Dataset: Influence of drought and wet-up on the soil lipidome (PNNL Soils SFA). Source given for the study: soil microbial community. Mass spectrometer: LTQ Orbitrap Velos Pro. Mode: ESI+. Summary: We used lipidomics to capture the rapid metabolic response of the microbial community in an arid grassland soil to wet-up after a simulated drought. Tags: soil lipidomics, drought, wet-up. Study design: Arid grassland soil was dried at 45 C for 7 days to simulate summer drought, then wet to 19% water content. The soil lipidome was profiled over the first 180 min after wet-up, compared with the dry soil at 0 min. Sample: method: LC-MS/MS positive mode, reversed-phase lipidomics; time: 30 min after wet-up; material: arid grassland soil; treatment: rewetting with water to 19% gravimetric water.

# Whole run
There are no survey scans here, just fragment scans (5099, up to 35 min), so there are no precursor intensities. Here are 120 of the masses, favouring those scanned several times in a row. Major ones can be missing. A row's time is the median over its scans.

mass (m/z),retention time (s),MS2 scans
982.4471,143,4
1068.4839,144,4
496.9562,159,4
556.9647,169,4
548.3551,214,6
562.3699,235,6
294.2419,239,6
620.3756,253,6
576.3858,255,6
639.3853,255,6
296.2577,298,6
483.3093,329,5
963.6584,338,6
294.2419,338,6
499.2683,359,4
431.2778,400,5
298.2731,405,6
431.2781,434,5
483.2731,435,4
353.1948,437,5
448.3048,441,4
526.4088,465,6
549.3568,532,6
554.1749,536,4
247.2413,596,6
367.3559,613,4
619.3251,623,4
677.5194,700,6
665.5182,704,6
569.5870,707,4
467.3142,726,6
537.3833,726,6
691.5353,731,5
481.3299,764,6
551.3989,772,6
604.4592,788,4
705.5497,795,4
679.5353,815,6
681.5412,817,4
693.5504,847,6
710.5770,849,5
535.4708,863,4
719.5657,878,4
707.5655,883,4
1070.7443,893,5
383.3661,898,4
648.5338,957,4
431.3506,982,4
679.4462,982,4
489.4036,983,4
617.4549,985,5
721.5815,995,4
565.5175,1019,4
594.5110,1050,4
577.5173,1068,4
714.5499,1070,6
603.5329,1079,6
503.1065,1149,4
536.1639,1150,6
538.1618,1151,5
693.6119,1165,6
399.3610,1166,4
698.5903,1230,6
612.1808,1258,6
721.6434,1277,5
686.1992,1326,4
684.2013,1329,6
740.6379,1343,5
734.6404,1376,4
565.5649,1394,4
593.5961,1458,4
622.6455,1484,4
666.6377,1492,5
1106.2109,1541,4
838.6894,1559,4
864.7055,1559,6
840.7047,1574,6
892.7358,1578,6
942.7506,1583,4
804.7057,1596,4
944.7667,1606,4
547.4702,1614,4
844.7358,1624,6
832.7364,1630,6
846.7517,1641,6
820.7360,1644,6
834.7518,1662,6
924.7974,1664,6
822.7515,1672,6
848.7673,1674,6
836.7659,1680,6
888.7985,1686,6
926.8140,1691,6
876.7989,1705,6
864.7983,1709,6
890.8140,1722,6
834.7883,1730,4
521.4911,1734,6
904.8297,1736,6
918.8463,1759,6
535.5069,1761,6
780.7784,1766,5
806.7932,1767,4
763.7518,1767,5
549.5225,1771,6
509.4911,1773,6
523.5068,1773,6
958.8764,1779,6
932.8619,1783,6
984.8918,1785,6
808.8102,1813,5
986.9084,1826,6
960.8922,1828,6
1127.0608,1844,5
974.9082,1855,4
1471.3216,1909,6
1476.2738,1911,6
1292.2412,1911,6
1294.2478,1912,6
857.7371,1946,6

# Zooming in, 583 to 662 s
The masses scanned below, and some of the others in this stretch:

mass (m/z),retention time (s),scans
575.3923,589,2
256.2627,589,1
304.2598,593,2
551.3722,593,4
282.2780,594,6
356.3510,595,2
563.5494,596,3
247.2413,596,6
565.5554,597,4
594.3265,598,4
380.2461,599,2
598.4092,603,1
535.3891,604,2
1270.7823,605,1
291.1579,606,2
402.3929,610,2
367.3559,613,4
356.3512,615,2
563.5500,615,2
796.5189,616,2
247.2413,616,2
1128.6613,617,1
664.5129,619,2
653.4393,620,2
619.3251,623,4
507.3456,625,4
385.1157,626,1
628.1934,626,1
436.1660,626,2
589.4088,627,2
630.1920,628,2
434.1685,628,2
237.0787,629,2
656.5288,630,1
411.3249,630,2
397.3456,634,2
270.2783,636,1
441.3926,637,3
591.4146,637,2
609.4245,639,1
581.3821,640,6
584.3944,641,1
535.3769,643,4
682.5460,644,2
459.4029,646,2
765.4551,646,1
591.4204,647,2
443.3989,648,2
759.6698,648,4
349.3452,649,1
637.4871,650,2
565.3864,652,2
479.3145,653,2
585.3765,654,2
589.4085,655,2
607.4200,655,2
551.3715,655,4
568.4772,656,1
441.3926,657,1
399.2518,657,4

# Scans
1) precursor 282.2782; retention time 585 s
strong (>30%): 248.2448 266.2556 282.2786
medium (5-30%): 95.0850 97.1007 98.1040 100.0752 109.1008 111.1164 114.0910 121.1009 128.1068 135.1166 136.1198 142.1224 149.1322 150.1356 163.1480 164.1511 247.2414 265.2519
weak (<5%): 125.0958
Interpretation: The ion is C18H36NO+.

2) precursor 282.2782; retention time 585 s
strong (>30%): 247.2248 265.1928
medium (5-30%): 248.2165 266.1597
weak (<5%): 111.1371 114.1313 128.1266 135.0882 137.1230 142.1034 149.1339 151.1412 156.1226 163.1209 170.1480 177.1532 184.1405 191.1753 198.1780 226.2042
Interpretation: Best ion formula, uncertain: C18H36NO+. Much of the strong signal is not assigned to this ion.

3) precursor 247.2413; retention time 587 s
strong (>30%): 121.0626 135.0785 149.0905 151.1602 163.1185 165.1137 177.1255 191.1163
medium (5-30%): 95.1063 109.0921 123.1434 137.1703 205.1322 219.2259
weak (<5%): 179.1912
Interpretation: The ion is C18H31+. This scan alone may not settle the call. Much of the strong signal is not assigned to this ion.

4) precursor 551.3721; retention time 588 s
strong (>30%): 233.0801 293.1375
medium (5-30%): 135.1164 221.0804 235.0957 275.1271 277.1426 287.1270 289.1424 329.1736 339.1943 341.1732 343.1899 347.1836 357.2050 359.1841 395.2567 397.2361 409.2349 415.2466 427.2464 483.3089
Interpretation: Best ion formula, uncertain: C35H51O5+. Confidence 0.76. Class: Prenol lipids.
Annotated peaks:
483.3089: C30H43O5+ loss of C5H8
427.2464: C26H35O5+ loss of C9H16
415.2466: C25H35O5+ loss of C10H16
409.2349: C26H33O4+ loss of C9H18O
397.2361: C25H33O4+ loss of C10H18O
395.2567: C26H35O3+ loss of C9H16O2
359.1841: C21H27O5+ loss of C14H24
357.2050: C22H29O4+ loss of C13H22O
347.1836: C20H27O5+
343.1899: C21H27O4+
341.1732: C21H25O4+
339.1943: C22H27O3+
329.1736: C20H25O4+
293.1375: C16H21O5+
289.1424: C17H21O4+
287.1270: C17H19O4+
277.1426: C16H21O4+
275.1271: C16H19O4+
235.0957: C13H15O4+
233.0801: C13H13O4+
221.0804: C12H13O4+
135.1164: C10H15+

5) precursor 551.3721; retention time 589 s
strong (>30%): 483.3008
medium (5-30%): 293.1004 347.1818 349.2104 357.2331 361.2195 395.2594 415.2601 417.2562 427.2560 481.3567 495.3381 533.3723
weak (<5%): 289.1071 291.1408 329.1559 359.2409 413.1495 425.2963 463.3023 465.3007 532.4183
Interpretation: Best ion formula, uncertain: C35H51O5+. This scan alone may not settle the call. Much of the strong signal is not assigned to this ion.

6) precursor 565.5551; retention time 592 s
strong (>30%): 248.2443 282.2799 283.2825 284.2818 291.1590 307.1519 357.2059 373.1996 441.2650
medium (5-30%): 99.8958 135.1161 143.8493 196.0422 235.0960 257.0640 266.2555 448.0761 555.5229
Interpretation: Best ion formula, uncertain: C36H71N2O2+. The selected precursor is its M+2 isotope peak.

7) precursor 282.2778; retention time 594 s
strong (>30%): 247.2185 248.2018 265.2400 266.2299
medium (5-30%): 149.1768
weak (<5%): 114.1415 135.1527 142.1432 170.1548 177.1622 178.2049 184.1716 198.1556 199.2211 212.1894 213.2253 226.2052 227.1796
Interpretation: Best ion formula, uncertain: C18H36NO+. Much of the strong signal is not assigned to this ion.

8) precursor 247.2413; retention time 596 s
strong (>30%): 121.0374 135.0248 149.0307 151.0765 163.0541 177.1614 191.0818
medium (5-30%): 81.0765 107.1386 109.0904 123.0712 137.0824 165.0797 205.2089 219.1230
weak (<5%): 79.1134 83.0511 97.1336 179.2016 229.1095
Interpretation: The ion is C18H31+. This scan alone may not settle the call. Much of the strong signal is not assigned to this ion.

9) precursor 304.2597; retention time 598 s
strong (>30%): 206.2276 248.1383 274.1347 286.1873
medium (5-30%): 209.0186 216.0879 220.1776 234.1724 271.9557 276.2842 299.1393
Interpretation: Best ion formula, uncertain: C18H35NNaO+. Another ion of the same compound would help confirm this. Much of the strong signal is not assigned to this ion.

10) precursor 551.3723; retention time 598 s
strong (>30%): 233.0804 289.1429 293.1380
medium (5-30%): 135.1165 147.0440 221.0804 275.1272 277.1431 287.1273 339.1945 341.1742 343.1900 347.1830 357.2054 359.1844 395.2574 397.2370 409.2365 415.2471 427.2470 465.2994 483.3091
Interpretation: Best ion formula, uncertain: C35H51O5+. Confidence 0.76. Class: Prenol lipids.
Annotated peaks:
483.3091: C30H43O5+ loss of C5H8
465.2994: C30H41O4+ loss of C5H10O
427.2470: C26H35O5+ loss of C9H16
415.2471: C25H35O5+ loss of C10H16
409.2365: C26H33O4+ loss of C9H18O
397.2370: C25H33O4+ loss of C10H18O
395.2574: C26H35O3+ loss of C9H16O2
359.1844: C21H27O5+ loss of C14H24
357.2054: C22H29O4+ loss of C13H22O
347.1830: C20H27O5+
343.1900: C21H27O4+
341.1742: C21H25O4+
339.1945: C22H27O3+
293.1380: C16H21O5+
289.1429: C17H21O4+
287.1273: C17H19O4+
277.1431: C16H21O4+
275.1272: C16H19O4+
233.0804: C13H13O4+
221.0804: C12H13O4+
147.0440: C9H7O2+
135.1165: C10H15+

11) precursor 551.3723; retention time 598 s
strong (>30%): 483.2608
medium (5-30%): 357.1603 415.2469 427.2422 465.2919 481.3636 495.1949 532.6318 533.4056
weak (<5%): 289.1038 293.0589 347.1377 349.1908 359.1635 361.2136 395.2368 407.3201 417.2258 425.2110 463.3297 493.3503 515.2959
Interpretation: Best ion formula, uncertain: C35H51O5+. This scan alone may not settle the call. Much of the strong signal is not assigned to this ion.

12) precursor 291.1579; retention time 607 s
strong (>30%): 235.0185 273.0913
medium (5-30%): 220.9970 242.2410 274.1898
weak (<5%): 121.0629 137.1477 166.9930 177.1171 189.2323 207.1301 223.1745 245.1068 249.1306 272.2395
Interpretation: The ion is C17H23O4+. This scan alone may not settle the call. Much of the strong signal is not assigned to this ion.

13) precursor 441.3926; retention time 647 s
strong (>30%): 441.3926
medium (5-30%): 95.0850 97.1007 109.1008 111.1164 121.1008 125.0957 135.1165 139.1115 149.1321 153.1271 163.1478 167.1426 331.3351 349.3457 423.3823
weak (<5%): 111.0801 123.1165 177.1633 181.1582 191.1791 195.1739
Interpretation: Tentatively the lipid MG 24:1 (C27H52O4, [M+H]+). Confidence 0.67.
Annotated peaks:
441.3926: C27H53O4+ (precursor)
423.3823: C27H51O3+ loss of H2O
349.3457: C24H45O+ loss of C3H8O3
331.3351: C24H43+
195.1739: C13H23O+
191.1791: C14H23+
181.1582: C12H21O+
177.1633: C13H21+
167.1426: C11H19O+
163.1478: C12H19+
153.1271: C10H17O+
149.1321: C11H17+
139.1115: C9H15O+
135.1165: C10H15+
125.0957: C8H13O+
123.1165: C9H15+
121.1008: C9H13+
111.1164: C8H15+
111.0801: C7H11O+
109.1008: C8H13+
97.1007: C7H13+
95.0850: C7H11+

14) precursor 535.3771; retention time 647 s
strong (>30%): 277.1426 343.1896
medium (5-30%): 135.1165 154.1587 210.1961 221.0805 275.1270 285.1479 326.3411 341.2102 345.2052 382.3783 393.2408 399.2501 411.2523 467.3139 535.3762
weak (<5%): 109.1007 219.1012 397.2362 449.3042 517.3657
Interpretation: Best ion formula, uncertain: C35H51O4+. Confidence 0.76.
Annotated peaks:
535.3762: C35H51O4+ (precursor)
517.3657: C35H49O3+ loss of H2O
467.3139: C30H43O4+ loss of C5H8
449.3042: C30H41O3+ loss of C5H10O
411.2523: C26H35O4+ loss of C9H16
399.2501: C25H35O4+ loss of C10H16
397.2362: C25H33O4+ loss of C10H18
393.2408: C26H33O3+ loss of C9H18O
345.2052: C21H29O4+ loss of C14H22
343.1896: C21H27O4+ loss of C14H24
341.2102: C22H29O3+ loss of C13H22O
285.1479: C18H21O3+
277.1426: C16H21O4+
275.1270: C16H19O4+
221.0805: C12H13O4+
219.1012: C13H15O3+
135.1165: C10H15+
109.1007: C8H13+

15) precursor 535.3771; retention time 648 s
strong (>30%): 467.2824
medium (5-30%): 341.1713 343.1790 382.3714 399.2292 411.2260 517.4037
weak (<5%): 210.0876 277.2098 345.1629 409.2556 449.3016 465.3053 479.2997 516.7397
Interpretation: Best ion formula, uncertain: C35H51O4+. This scan alone may not settle the call. Much of the strong signal is not assigned to this ion.

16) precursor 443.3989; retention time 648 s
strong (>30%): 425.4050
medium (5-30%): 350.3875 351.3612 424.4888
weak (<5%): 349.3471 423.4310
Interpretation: Best ion formula, uncertain: C27H53O4+. The selected precursor is its M+2 isotope peak.

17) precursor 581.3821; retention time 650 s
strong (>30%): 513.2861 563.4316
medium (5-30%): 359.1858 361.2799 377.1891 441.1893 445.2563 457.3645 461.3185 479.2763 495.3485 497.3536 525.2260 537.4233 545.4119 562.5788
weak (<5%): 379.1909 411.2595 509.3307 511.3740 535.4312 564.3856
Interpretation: Best ion formula, uncertain: C36H53O6+. This scan alone may not settle the call. Much of the strong signal is not assigned to this ion.

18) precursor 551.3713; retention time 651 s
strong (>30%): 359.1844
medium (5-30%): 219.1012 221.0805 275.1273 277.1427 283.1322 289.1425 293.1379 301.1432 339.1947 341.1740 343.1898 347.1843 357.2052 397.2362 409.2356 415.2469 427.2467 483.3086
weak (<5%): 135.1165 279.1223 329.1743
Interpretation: Ion C35H51O5+, likely [M+H]+ of C35H50O5; structure open. Confidence 0.74.
Annotated peaks:
483.3086: C30H43O5+ loss of C5H8
427.2467: C26H35O5+ loss of C9H16
415.2469: C25H35O5+ loss of C10H16
409.2356: C26H33O4+ loss of C9H18O
397.2362: C25H33O4+ loss of C10H18O
359.1844: C21H27O5+ loss of C14H24
357.2052: C22H29O4+ loss of C13H22O
347.1843: C20H27O5+
343.1898: C21H27O4+
341.1740: C21H25O4+
339.1947: C22H27O3+
329.1743: C20H25O4+
301.1432: C18H21O4+
293.1379: C16H21O5+
289.1425: C17H21O4+
283.1322: C18H19O3+
279.1223: C15H19O5+
277.1427: C16H21O4+
275.1273: C16H19O4+
221.0805: C12H13O4+
219.1012: C13H15O3+
135.1165: C10H15+

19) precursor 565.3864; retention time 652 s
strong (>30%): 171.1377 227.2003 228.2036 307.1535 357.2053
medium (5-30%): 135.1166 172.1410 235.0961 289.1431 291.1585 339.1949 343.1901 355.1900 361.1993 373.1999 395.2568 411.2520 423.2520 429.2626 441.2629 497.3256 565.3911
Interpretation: Best ion formula, uncertain: C36H53O5+. Confidence 0.74.
Annotated peaks:
565.3911: C36H53O5+ (precursor)
497.3256: C31H45O5+ loss of C5H8
441.2629: C27H37O5+ loss of C9H16
429.2626: C26H37O5+ loss of C10H16
423.2520: C27H35O4+ loss of C9H18O
411.2520: C26H35O4+ loss of C10H18O
395.2568: C26H35O3+ loss of C10H18O2
373.1999: C22H29O5+ loss of C14H24
361.1993: C21H29O5+
357.2053: C22H29O4+
355.1900: C22H27O4+
343.1901: C21H27O4+
339.1949: C22H27O3+
307.1535: C17H23O5+
291.1585: C17H23O4+
289.1431: C17H21O4+
235.0961: C13H15O4+
227.2003: C14H27O2+
171.1377: C10H19O2+
135.1166: C10H15+

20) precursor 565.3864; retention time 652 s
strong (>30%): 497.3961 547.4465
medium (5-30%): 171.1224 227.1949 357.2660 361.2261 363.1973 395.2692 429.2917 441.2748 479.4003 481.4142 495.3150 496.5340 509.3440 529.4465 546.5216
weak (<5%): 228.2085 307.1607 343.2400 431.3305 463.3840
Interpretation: Best ion formula, uncertain: C36H53O5+. This scan alone may not settle the call. Much of the strong signal is not assigned to this ion.

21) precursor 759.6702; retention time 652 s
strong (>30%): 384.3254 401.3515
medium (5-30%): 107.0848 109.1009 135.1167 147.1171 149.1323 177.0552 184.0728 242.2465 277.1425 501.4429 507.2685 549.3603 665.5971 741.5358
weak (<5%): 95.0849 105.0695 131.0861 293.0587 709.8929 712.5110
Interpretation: Small ions: 149.1323 C11H17+, 147.1171 C11H15+, 135.1167 C10H15+, 109.1009 C8H13+, 107.0848 C8H11+. No confident formula. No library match.

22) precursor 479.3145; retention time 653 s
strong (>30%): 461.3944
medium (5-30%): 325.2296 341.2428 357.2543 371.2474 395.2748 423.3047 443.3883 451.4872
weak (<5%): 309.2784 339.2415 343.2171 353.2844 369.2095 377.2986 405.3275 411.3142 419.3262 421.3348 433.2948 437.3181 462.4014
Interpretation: The ion is C31H43O4+. Another ion of the same compound would help confirm this. Much of the strong signal is not assigned to this ion.

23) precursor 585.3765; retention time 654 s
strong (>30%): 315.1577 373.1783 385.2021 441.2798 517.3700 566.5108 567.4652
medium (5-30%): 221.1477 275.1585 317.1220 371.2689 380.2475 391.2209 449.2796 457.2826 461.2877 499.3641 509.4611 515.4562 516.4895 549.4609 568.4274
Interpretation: Best ion formula, uncertain: C35H53O7+. This scan alone may not settle the call. Much of the strong signal is not assigned to this ion.

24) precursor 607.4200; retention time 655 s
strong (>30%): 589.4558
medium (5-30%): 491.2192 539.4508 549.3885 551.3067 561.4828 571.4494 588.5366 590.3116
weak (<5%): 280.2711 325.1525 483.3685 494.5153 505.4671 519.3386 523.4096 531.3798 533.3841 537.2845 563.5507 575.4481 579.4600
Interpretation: Best ion formula, uncertain: C35H59O8+. This scan alone may not settle the call. Much of the strong signal is not assigned to this ion.

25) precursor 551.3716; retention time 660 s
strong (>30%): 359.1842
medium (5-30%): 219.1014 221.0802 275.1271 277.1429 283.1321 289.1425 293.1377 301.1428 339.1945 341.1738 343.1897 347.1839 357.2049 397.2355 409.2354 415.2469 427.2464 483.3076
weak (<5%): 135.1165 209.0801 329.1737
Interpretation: Ion C35H51O5+, likely [M+H]+ of C35H50O5; structure open. Confidence 0.74.
Annotated peaks:
483.3076: C30H43O5+ loss of C5H8
427.2464: C26H35O5+ loss of C9H16
415.2469: C25H35O5+ loss of C10H16
409.2354: C26H33O4+ loss of C9H18O
397.2355: C25H33O4+ loss of C10H18O
359.1842: C21H27O5+ loss of C14H24
357.2049: C22H29O4+ loss of C13H22O
347.1839: C20H27O5+
343.1897: C21H27O4+
341.1738: C21H25O4+
339.1945: C22H27O3+
301.1428: C18H21O4+
293.1377: C16H21O5+
289.1425: C17H21O4+
283.1321: C18H19O3+
277.1429: C16H21O4+
275.1271: C16H19O4+
221.0802: C12H13O4+
219.1014: C13H15O3+
209.0801: C11H13O4+
135.1165: C10H15+

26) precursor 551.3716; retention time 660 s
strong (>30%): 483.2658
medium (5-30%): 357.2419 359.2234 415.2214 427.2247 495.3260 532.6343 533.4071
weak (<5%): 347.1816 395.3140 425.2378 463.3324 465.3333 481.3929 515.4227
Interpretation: Best ion formula, uncertain: C35H51O5+. This scan alone may not settle the call. Much of the strong signal is not assigned to this ion.

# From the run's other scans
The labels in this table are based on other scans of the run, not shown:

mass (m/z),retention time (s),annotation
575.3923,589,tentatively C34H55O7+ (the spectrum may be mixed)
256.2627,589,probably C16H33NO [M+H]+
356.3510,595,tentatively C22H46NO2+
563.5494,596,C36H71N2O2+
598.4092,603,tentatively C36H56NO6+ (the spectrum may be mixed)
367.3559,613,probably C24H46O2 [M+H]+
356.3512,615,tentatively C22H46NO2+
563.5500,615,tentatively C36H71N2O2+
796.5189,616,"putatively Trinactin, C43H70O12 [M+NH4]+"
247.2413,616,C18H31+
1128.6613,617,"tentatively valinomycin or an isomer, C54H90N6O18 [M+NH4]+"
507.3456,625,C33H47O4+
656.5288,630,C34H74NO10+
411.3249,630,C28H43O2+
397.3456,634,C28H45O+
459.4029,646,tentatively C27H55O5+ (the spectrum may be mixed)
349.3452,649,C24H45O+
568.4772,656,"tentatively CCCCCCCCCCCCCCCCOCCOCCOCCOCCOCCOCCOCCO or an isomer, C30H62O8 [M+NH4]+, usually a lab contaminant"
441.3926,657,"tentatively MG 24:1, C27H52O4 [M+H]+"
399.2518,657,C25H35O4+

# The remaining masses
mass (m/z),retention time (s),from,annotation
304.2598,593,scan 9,tentatively C18H35NNaO+ (the spectrum may be mixed)
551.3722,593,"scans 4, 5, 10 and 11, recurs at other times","tentatively C35H51O5+ (perhaps background, or a peak's tail)"
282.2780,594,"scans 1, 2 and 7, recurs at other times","probably C18H36NO+ (perhaps background, or a peak's tail)"
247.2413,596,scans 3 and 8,probably C18H31+ (the spectrum may be mixed)
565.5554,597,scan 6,perhaps an isotope peak of C36H71N2O2+
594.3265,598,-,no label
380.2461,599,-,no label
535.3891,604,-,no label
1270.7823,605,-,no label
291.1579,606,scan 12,probably C17H23O4+ (the spectrum may be mixed)
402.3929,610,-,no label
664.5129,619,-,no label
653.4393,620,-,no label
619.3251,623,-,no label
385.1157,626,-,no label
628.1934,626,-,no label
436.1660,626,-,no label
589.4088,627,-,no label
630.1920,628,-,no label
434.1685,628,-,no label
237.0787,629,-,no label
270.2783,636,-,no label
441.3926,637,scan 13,"tentatively MG 24:1, C27H52O4 [M+H]+"
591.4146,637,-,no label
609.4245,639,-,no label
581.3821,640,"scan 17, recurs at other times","tentatively C36H53O6+ (the spectrum may be mixed) (perhaps background, or a peak's tail)"
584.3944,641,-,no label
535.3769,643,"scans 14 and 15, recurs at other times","tentatively C35H51O4+ (perhaps background, or a peak's tail)"
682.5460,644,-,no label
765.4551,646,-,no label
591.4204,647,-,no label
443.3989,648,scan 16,perhaps an isotope peak of C27H53O4+
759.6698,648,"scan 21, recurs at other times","no label (perhaps background, or a peak's tail)"
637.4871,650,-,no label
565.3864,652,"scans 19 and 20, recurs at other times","tentatively C36H53O5+ (perhaps background, or a peak's tail)"
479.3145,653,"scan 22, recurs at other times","probably C31H43O4+ (the spectrum may be mixed) (perhaps background, or a peak's tail)"
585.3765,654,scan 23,tentatively C35H53O7+ (the spectrum may be mixed)
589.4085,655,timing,"probably [M+K]+ of the molecule that gives 568.4772 (tentatively CCCCCCCCCCCCCCCCOCCOCCOCCOCCOCCOCCOCCO or an isomer), usually a lab contaminant"
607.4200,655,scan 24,tentatively C35H59O8+ (the spectrum may be mixed)
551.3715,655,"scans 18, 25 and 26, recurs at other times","probably C35H50O5 [M+H]+ (perhaps background, or a peak's tail)"

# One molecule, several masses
- At 656 s, 2 masses probably come from one molecule, tentatively CCCCCCCCCCCCCCCCOCCOCCOCCOCCOCCOCCOCCO or an isomer (C30H62O8), usually a lab contaminant: 568.4772 [M+NH4]+ and 589.4085 [M+K]+.